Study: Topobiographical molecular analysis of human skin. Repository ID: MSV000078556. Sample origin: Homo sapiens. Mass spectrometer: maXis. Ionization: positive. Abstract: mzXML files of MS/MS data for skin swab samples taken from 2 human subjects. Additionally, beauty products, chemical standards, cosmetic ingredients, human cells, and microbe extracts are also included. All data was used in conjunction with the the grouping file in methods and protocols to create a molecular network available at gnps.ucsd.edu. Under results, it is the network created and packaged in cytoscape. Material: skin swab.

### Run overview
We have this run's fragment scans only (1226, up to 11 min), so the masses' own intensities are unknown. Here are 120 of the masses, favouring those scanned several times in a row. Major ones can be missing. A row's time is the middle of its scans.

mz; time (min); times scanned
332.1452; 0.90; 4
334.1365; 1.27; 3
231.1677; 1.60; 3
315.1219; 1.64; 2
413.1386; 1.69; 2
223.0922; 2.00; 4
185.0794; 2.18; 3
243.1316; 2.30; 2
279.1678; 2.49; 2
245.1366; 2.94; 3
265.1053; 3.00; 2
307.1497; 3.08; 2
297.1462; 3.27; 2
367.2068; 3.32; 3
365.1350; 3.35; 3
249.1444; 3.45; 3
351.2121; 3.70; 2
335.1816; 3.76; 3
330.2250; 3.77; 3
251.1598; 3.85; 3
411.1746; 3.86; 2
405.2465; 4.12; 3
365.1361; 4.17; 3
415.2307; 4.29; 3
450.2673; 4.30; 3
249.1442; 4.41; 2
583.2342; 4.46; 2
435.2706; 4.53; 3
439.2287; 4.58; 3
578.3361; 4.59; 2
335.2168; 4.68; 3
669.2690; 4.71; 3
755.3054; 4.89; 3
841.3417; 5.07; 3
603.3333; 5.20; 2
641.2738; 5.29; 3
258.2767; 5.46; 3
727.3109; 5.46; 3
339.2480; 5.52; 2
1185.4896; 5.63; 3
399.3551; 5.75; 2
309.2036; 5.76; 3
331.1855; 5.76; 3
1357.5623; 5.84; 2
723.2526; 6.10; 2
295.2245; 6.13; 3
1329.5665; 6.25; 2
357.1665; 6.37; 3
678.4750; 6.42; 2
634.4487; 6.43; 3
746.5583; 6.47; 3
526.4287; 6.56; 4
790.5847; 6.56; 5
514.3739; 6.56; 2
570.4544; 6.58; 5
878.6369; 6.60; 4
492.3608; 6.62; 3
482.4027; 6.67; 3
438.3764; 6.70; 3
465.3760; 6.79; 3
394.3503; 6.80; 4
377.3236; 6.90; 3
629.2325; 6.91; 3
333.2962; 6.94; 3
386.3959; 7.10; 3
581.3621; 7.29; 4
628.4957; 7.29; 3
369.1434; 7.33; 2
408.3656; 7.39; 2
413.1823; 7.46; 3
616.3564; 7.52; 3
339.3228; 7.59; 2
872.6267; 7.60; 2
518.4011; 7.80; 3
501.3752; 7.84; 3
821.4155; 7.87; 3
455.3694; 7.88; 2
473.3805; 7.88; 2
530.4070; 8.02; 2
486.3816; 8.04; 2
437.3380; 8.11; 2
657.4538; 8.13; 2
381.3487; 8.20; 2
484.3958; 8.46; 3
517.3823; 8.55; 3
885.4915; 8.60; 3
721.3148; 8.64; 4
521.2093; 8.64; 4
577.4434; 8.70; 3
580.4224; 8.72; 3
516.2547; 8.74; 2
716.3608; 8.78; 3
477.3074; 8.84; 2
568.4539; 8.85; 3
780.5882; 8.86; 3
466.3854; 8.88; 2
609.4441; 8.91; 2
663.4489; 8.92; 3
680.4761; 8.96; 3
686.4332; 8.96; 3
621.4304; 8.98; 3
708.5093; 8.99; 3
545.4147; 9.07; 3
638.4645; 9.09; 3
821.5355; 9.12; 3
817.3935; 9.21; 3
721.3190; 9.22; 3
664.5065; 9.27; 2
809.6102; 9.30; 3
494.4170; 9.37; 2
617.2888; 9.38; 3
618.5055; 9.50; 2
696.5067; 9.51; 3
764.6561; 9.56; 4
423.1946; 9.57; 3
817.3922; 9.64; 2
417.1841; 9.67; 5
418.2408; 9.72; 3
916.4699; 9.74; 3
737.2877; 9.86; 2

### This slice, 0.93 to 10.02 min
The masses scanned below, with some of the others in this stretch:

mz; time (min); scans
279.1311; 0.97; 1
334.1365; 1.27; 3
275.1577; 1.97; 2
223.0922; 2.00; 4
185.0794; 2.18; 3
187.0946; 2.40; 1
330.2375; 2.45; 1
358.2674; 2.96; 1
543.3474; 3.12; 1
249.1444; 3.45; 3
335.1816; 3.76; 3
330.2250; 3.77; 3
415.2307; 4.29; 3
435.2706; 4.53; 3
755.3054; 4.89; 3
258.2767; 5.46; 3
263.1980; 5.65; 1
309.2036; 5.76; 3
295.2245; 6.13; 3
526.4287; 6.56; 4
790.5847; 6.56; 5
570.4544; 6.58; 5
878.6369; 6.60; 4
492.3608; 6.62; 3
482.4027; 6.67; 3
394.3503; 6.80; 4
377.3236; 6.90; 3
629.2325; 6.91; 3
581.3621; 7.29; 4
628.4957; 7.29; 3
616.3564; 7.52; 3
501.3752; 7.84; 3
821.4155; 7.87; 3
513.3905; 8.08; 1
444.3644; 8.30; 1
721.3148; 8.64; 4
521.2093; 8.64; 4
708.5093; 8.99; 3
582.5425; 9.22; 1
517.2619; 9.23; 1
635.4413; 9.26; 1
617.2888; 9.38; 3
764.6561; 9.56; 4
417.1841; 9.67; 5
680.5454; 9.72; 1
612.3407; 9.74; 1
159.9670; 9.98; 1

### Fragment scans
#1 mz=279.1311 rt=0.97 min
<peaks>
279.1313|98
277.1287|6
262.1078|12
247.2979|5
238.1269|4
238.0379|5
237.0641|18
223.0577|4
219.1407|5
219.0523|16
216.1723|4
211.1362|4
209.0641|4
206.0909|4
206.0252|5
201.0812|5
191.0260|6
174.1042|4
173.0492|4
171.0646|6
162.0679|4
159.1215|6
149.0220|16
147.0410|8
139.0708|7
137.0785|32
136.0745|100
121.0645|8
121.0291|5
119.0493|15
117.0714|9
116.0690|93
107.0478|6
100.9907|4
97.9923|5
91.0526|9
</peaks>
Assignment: [M+H]+ of C14H18N2O4; probably tyrosyl-proline, NC(Cc1ccc(O)cc1)C(=O)N1CCCC1C(=O)O or a near isomer.
Structure candidates for C14H18N2O4 [M+H]+, most likely first:
tyrosyl-proline, NC(Cc1ccc(O)cc1)C(=O)N1CCCC1C(=O)O (45%)
other (55%)
Peaks:
91.0526 = C7H7+ (C7H12N2O4 lost)
107.0478 = C7H7O+ (C7H12N2O3 lost)
116.0690 = C5H10NO2+ (C9H9NO2 lost)
119.0493 = C8H7O+ (C6H12N2O3 lost)
121.0291 = C7H5O2+ (C7H14N2O2 lost)
121.0645 = C8H9O+ (C6H10N2O3 lost)
136.0745 = C8H10NO+ (C6H9NO3 lost)
139.0708 = C3H11N2O4+ (C11H8 lost)
147.0410 = C4H7N2O4+ (C10H12 lost)
149.0220 = C8H5O3+ (C6H14N2O lost)
171.0646 = C8H11O4+ (C6H8N2 lost)
262.1078 = C14H16NO4+ (NH3 lost)

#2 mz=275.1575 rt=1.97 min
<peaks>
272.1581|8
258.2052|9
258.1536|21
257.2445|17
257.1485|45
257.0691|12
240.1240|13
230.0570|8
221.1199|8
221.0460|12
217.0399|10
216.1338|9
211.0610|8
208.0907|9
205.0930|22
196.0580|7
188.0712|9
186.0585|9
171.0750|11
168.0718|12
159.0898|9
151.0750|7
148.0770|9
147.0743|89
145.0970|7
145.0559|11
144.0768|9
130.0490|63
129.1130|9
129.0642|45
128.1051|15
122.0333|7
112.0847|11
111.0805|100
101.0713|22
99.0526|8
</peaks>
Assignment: Tentative composition C12H23N2O5+. Likely class: Carboxylic acids and derivatives.
Structure candidates for C12H22N2O5 [M+H]+, most likely first:
5-amino-2-(3-hydroxyheptanoylamino)-5-oxopentanoic acid, CCCCC(O)CC(=O)NC(CCC(N)=O)C(=O)O (in silico) (6%)
N(2)-(3-hydroxy-3-methylhexanoyl)-glutamine, CCCC(C)(O)CC(=O)NC(CCC(N)=O)C(=O)O (5%)
NC(=O)CCC(NC(=O)CCCCCCO)C(=O)O (in silico) (3%)
other (86%)
Peaks:
101.0713 = C4H9N2O+ (C8H14O4 lost)
111.0805 = C7H11O+ (C5H12N2O4 lost)
128.1051 = C7H14NO+ (C5H9NO4 lost)
129.0642 = C5H9N2O2+ (C7H14O3 lost)
130.0490 = C5H8NO3+ (C7H15NO2 lost)
145.0970 = C6H13N2O2+ (C6H10O3 lost)
147.0743 = C5H11N2O3+ (C7H12O2 lost)
151.0750 = C9H11O2+
159.0898 = C10H11N2+
171.0750 = C7H11N2O3+ (C5H12O2 lost)
240.1240 = C12H18NO4+ (H2O + NH3 lost)
257.1485 = C12H21N2O4+ (H2O lost)

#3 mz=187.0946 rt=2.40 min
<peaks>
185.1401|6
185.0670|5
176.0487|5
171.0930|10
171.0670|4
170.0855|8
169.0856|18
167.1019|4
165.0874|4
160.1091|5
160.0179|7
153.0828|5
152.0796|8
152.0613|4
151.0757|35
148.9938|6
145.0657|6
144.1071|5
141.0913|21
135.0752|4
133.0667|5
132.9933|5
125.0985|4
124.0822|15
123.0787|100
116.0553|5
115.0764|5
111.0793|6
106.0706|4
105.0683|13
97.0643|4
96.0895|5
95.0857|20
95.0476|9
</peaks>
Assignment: C9H15O4+; most likely C9H14O4 as [M+H]+. No structure assigned.
Peaks:
95.0476 = C6H7O+ (C3H8O3 lost)
95.0857 = C7H11+ (C2H4O4 lost)
97.0643 = C6H9O+ (C3H6O3 lost)
105.0683 = C8H9+
111.0793 = C7H11O+ (C2H4O3 lost)
115.0764 = C6H11O2+ (C3H4O2 lost)
123.0787 = C8H11O+ (CH2O2 + H2O lost)
141.0913 = C8H13O2+ (CH2O2 lost)
151.0757 = C9H11O2+ (2 H2O lost)
169.0856 = C9H13O3+ (H2O lost)

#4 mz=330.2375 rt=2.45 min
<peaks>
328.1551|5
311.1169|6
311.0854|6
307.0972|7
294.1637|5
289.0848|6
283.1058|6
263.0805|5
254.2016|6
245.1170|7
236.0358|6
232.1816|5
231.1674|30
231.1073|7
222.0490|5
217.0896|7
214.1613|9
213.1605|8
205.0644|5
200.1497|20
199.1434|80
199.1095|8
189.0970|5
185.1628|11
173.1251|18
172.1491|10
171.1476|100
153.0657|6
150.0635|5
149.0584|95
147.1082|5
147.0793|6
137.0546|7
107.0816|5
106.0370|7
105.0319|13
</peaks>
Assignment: C16H32N3O4+; most likely C16H31N3O4 as [M+H]+. No structure assigned.
Structure candidates for C16H31N3O4 [M+H]+, most likely first:
Val-Val-Ile, CCC(C)C(NC(=O)C(NC(=O)C(N)C(C)C)C(C)C)C(=O)O (6%)
Val-Val-Leu, CC(C)CC(NC(=O)C(NC(=O)C(N)C(C)C)C(C)C)C(=O)O (5%)
other (89%)
Peaks:
105.0319 = C7H5O+
107.0816 = C3H11N2O2+
137.0546 = C3H9N2O4+ (C13H23N lost)
147.0793 = C10H11O+
149.0584 = C9H9O2+
153.0657 = C7H9N2O2+
171.1476 = C9H19N2O+ (C7H13NO3 lost)
185.1628 = C10H21N2O+ (C6H11NO3 lost)
199.1434 = C10H19N2O2+ (C6H13NO2 lost)
213.1605 = C11H21N2O2+ (C5H11NO2 lost)
231.1674 = C11H23N2O3+ (C5H9NO lost)
232.1816 = C14H22N3+

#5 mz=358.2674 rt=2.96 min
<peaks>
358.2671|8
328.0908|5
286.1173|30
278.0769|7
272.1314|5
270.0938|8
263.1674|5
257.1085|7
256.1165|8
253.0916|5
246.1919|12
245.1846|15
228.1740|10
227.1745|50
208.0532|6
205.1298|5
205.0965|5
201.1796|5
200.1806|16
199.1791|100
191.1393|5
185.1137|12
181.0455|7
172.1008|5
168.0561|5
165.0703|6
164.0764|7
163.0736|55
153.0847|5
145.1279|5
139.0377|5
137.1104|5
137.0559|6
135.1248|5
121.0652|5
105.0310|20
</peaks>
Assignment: Tentative composition C18H36N3O4+.
Structure candidates for C18H35N3O4 [M+H]+, most likely first:
Ile-Leu-Leu, CCC(C)C(N)C(=O)NC(CC(C)C)C(=O)NC(CC(C)C)C(=O)O (19%)
Leu-leu-leu, CC(C)CC(N)C(=O)NC(CC(C)C)C(=O)NC(CC(C)C)C(=O)O (10%)
Ile-Leu-Ile, CCC(C)C(N)C(=O)NC(CC(C)C)C(=O)NC(C(=O)O)C(C)CC (6%)
Leu-Leu-Ile, CCC(C)C(NC(=O)C(CC(C)C)NC(=O)C(N)CC(C)C)C(=O)O (4%)
Leu-Ile-Ile, CCC(C)C(NC(=O)C(NC(=O)C(N)CC(C)C)C(C)CC)C(=O)O (4%)
other (57%)
Peaks:
121.0652 = C8H9O+
137.0559 = C3H9N2O4+
139.0377 = C7H7O3+
153.0847 = C4H13N2O4+
163.0736 = C10H11O2+
165.0703 = C13H9+
191.1393 = C8H19N2O3+ (C10H17NO lost)
199.1791 = C11H23N2O+ (C7H13NO3 lost)
227.1745 = C12H23N2O2+ (C6H13NO2 lost)
228.1740 = C16H22N+
245.1846 = C12H25N2O3+ (C6H11NO lost)
358.2671 = precursor

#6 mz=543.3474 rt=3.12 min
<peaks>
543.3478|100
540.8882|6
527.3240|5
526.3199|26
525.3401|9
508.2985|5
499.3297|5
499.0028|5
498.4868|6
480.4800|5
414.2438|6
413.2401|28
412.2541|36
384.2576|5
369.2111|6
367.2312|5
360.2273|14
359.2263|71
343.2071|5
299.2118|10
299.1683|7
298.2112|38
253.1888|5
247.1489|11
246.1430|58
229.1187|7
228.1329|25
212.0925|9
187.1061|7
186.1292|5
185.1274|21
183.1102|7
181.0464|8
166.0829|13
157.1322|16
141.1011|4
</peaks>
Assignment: C25H47N6O7+; most likely C25H46N6O7 as [M+H]+. No structure assigned.
Peaks:
141.1011 = C7H13N2O+
157.1322 = C8H17N2O+
185.1274 = C9H17N2O2+
187.1061 = C8H15N2O3+
228.1329 = C10H18N3O3+
246.1430 = C10H20N3O4+
253.1888 = C14H25N2O2+
298.2112 = C15H28N3O3+
384.2576 = C18H34N5O4+ (C7H13NO3 lost)
525.3401 = C25H45N6O6+ (H2O lost)
526.3199 = C25H44N5O7+ (NH3 lost)
543.3478 = precursor

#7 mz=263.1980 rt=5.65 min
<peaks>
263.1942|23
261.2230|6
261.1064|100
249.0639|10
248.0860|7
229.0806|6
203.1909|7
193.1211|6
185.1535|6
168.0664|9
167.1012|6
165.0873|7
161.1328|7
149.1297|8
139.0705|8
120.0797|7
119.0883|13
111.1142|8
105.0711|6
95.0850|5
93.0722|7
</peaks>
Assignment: Tentative composition C15H28NaO2+. This ion alone may not settle the call. Some main peaks are unassigned, so the spectrum may be mixed.

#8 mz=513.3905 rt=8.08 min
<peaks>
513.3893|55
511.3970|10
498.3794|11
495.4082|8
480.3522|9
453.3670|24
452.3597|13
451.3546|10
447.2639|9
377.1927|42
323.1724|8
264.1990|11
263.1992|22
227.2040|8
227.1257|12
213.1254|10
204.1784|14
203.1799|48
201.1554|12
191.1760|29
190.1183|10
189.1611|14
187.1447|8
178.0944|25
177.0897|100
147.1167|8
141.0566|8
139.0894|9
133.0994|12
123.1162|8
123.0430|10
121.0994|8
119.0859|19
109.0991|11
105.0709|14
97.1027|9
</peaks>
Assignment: Tentative composition C33H53O4+.
Peaks:
105.0709 = C8H9+
109.0991 = C8H13+
119.0859 = C9H11+
121.0994 = C9H13+
123.0430 = C7H7O2+
123.1162 = C9H15+
133.0994 = C10H13+
147.1167 = C11H15+
177.0897 = C11H13O2+
189.1611 = C14H21+
203.1799 = C15H23+
213.1254 = C15H17O+
227.1257 = C12H19O4+
263.1992 = C17H27O2+
451.3546 = C31H47O2+ (C2H6O2 lost)
453.3670 = C31H49O2+ (C2H4O2 lost)
513.3893 = precursor

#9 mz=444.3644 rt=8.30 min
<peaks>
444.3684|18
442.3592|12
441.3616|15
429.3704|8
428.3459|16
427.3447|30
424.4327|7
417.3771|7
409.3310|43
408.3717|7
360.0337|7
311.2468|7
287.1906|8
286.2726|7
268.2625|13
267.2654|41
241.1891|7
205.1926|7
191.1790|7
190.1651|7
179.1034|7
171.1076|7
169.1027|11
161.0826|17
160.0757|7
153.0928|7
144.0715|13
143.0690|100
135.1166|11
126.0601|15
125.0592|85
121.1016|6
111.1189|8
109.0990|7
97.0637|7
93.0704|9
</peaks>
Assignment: C25H50NO5+; most likely C25H46O5 as [M+NH4]+. No structure assigned. Likely class: Fatty Acyls.
Peaks:
93.0704 = C7H9+
97.0637 = C6H9O+
109.0990 = C8H13+
121.1016 = C9H13+
125.0592 = C7H9O2+
135.1166 = C10H15+
143.0690 = C7H11O3+
160.0757 = C10H10NO+
191.1790 = C14H23+
205.1926 = C15H25+
267.2654 = C18H35O+ (C7H15NO4 lost)
268.2625 = C17H34NO+ (C8H16O4 lost)
286.2726 = C17H36NO2+ (C8H14O3 lost)
409.3310 = C25H45O4+ (H2O + NH3 lost)
444.3684 = precursor

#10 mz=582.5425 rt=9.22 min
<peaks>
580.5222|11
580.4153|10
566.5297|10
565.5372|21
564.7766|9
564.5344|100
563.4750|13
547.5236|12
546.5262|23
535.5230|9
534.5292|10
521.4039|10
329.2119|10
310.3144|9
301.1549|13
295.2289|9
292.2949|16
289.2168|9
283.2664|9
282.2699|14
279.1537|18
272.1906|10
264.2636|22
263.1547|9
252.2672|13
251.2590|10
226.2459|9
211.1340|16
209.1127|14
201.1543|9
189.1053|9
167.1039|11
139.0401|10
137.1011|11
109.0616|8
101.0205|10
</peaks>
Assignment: C36H72NO4+; most likely C36H71NO4 as [M+H]+. No structure assigned.

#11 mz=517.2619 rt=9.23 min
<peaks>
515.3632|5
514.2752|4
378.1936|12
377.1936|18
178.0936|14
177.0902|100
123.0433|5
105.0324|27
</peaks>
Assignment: C28H38NO8+; most likely C28H34O8 as [M+NH4]+. No structure assigned. The selected precursor is its M+1 isotope peak.

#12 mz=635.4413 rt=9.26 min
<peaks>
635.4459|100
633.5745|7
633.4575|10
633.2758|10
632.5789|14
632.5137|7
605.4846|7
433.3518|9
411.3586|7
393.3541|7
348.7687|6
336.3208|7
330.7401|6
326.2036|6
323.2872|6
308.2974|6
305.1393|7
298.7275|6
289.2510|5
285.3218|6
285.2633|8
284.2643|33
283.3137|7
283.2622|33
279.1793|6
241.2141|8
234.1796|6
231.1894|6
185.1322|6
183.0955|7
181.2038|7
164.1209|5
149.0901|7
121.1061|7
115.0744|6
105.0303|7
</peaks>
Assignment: Tentative composition C35H64NaO8+. This ion alone may not settle the call.

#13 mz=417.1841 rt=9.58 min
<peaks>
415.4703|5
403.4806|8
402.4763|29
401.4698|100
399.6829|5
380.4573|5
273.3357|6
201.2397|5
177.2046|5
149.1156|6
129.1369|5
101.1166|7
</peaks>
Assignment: Tentative composition C21H30NaO7+. This ion alone may not settle the call.

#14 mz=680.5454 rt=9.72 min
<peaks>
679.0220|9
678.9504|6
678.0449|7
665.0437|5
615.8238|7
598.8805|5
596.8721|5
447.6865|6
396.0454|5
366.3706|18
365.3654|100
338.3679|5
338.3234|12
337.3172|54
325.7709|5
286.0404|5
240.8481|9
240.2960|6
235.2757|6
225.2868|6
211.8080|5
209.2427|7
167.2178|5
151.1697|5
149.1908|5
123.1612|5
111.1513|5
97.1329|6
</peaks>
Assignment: Tentative composition C40H74NO7+. This ion alone may not settle the call.

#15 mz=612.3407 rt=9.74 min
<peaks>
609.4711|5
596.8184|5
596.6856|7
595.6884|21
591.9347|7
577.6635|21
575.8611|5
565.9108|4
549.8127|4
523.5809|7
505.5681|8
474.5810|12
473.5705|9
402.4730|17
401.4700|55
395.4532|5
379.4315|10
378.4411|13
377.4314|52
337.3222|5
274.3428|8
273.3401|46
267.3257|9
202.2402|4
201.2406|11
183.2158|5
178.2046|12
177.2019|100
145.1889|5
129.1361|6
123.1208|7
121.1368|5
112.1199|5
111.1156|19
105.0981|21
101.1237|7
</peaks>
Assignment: Tentative composition C31H50NO11+. A better scan would help confirm this. Some main peaks are unassigned, so the spectrum may be mixed.

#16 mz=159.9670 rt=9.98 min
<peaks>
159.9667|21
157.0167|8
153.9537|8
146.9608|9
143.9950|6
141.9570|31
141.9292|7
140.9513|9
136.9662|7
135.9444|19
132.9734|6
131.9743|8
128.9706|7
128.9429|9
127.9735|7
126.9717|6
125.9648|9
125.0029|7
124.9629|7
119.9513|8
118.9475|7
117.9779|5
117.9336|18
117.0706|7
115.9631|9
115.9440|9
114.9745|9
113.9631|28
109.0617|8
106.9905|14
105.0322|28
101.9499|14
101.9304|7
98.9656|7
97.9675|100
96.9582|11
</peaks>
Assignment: Likely inorganic or metal-containing ion. A better scan would help confirm this.

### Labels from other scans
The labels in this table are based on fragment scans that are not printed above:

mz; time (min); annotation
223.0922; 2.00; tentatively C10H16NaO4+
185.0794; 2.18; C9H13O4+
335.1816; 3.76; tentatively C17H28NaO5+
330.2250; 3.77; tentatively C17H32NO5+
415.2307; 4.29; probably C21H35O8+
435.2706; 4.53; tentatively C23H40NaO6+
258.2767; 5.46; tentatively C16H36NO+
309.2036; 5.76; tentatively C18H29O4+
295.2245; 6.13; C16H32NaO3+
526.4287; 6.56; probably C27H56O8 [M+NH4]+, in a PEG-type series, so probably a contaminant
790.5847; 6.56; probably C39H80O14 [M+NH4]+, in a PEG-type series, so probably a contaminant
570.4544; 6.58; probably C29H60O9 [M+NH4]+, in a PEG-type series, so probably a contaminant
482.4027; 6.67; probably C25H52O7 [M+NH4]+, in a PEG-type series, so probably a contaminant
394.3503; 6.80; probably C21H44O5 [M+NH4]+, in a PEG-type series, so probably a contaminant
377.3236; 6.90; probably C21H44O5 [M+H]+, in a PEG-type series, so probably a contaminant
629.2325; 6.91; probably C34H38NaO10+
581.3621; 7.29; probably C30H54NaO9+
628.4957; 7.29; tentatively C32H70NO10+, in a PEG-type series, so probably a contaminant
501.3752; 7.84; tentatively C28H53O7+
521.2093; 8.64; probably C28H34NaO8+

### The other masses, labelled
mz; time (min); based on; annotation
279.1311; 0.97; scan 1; likely tyrosyl-proline or an isomer, C14H18N2O4 [M+H]+
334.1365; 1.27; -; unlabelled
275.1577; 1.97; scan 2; tentatively C12H23N2O5+
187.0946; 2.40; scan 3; probably C9H14O4 [M+H]+
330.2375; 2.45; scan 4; probably C16H31N3O4 [M+H]+
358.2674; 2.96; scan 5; tentatively C18H36N3O4+
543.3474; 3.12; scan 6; probably C25H46N6O7 [M+H]+
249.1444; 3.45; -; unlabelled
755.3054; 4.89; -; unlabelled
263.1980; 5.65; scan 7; tentatively C15H28NaO2+ (the spectrum may be mixed)
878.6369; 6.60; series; probably an ethoxylated polymer, one of a series 44.026 Da apart in neutral mass
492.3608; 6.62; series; probably an ethoxylated polymer, one of a series 44.026 Da apart in neutral mass
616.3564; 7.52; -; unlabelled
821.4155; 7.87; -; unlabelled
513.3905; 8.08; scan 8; tentatively C33H53O4+
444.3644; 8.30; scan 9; probably C25H46O5 [M+NH4]+
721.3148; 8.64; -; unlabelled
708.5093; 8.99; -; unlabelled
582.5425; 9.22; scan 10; probably C36H71NO4 [M+H]+
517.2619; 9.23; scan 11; perhaps an isotope peak of C28H38NO8+
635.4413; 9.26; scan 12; tentatively C35H64NaO8+
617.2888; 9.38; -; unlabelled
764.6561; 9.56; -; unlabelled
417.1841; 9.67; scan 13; tentatively C21H30NaO7+
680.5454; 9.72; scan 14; tentatively C40H74NO7+
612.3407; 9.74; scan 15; tentatively C31H50NO11+ (the spectrum may be mixed)
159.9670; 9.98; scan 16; probably an inorganic or metal-containing ion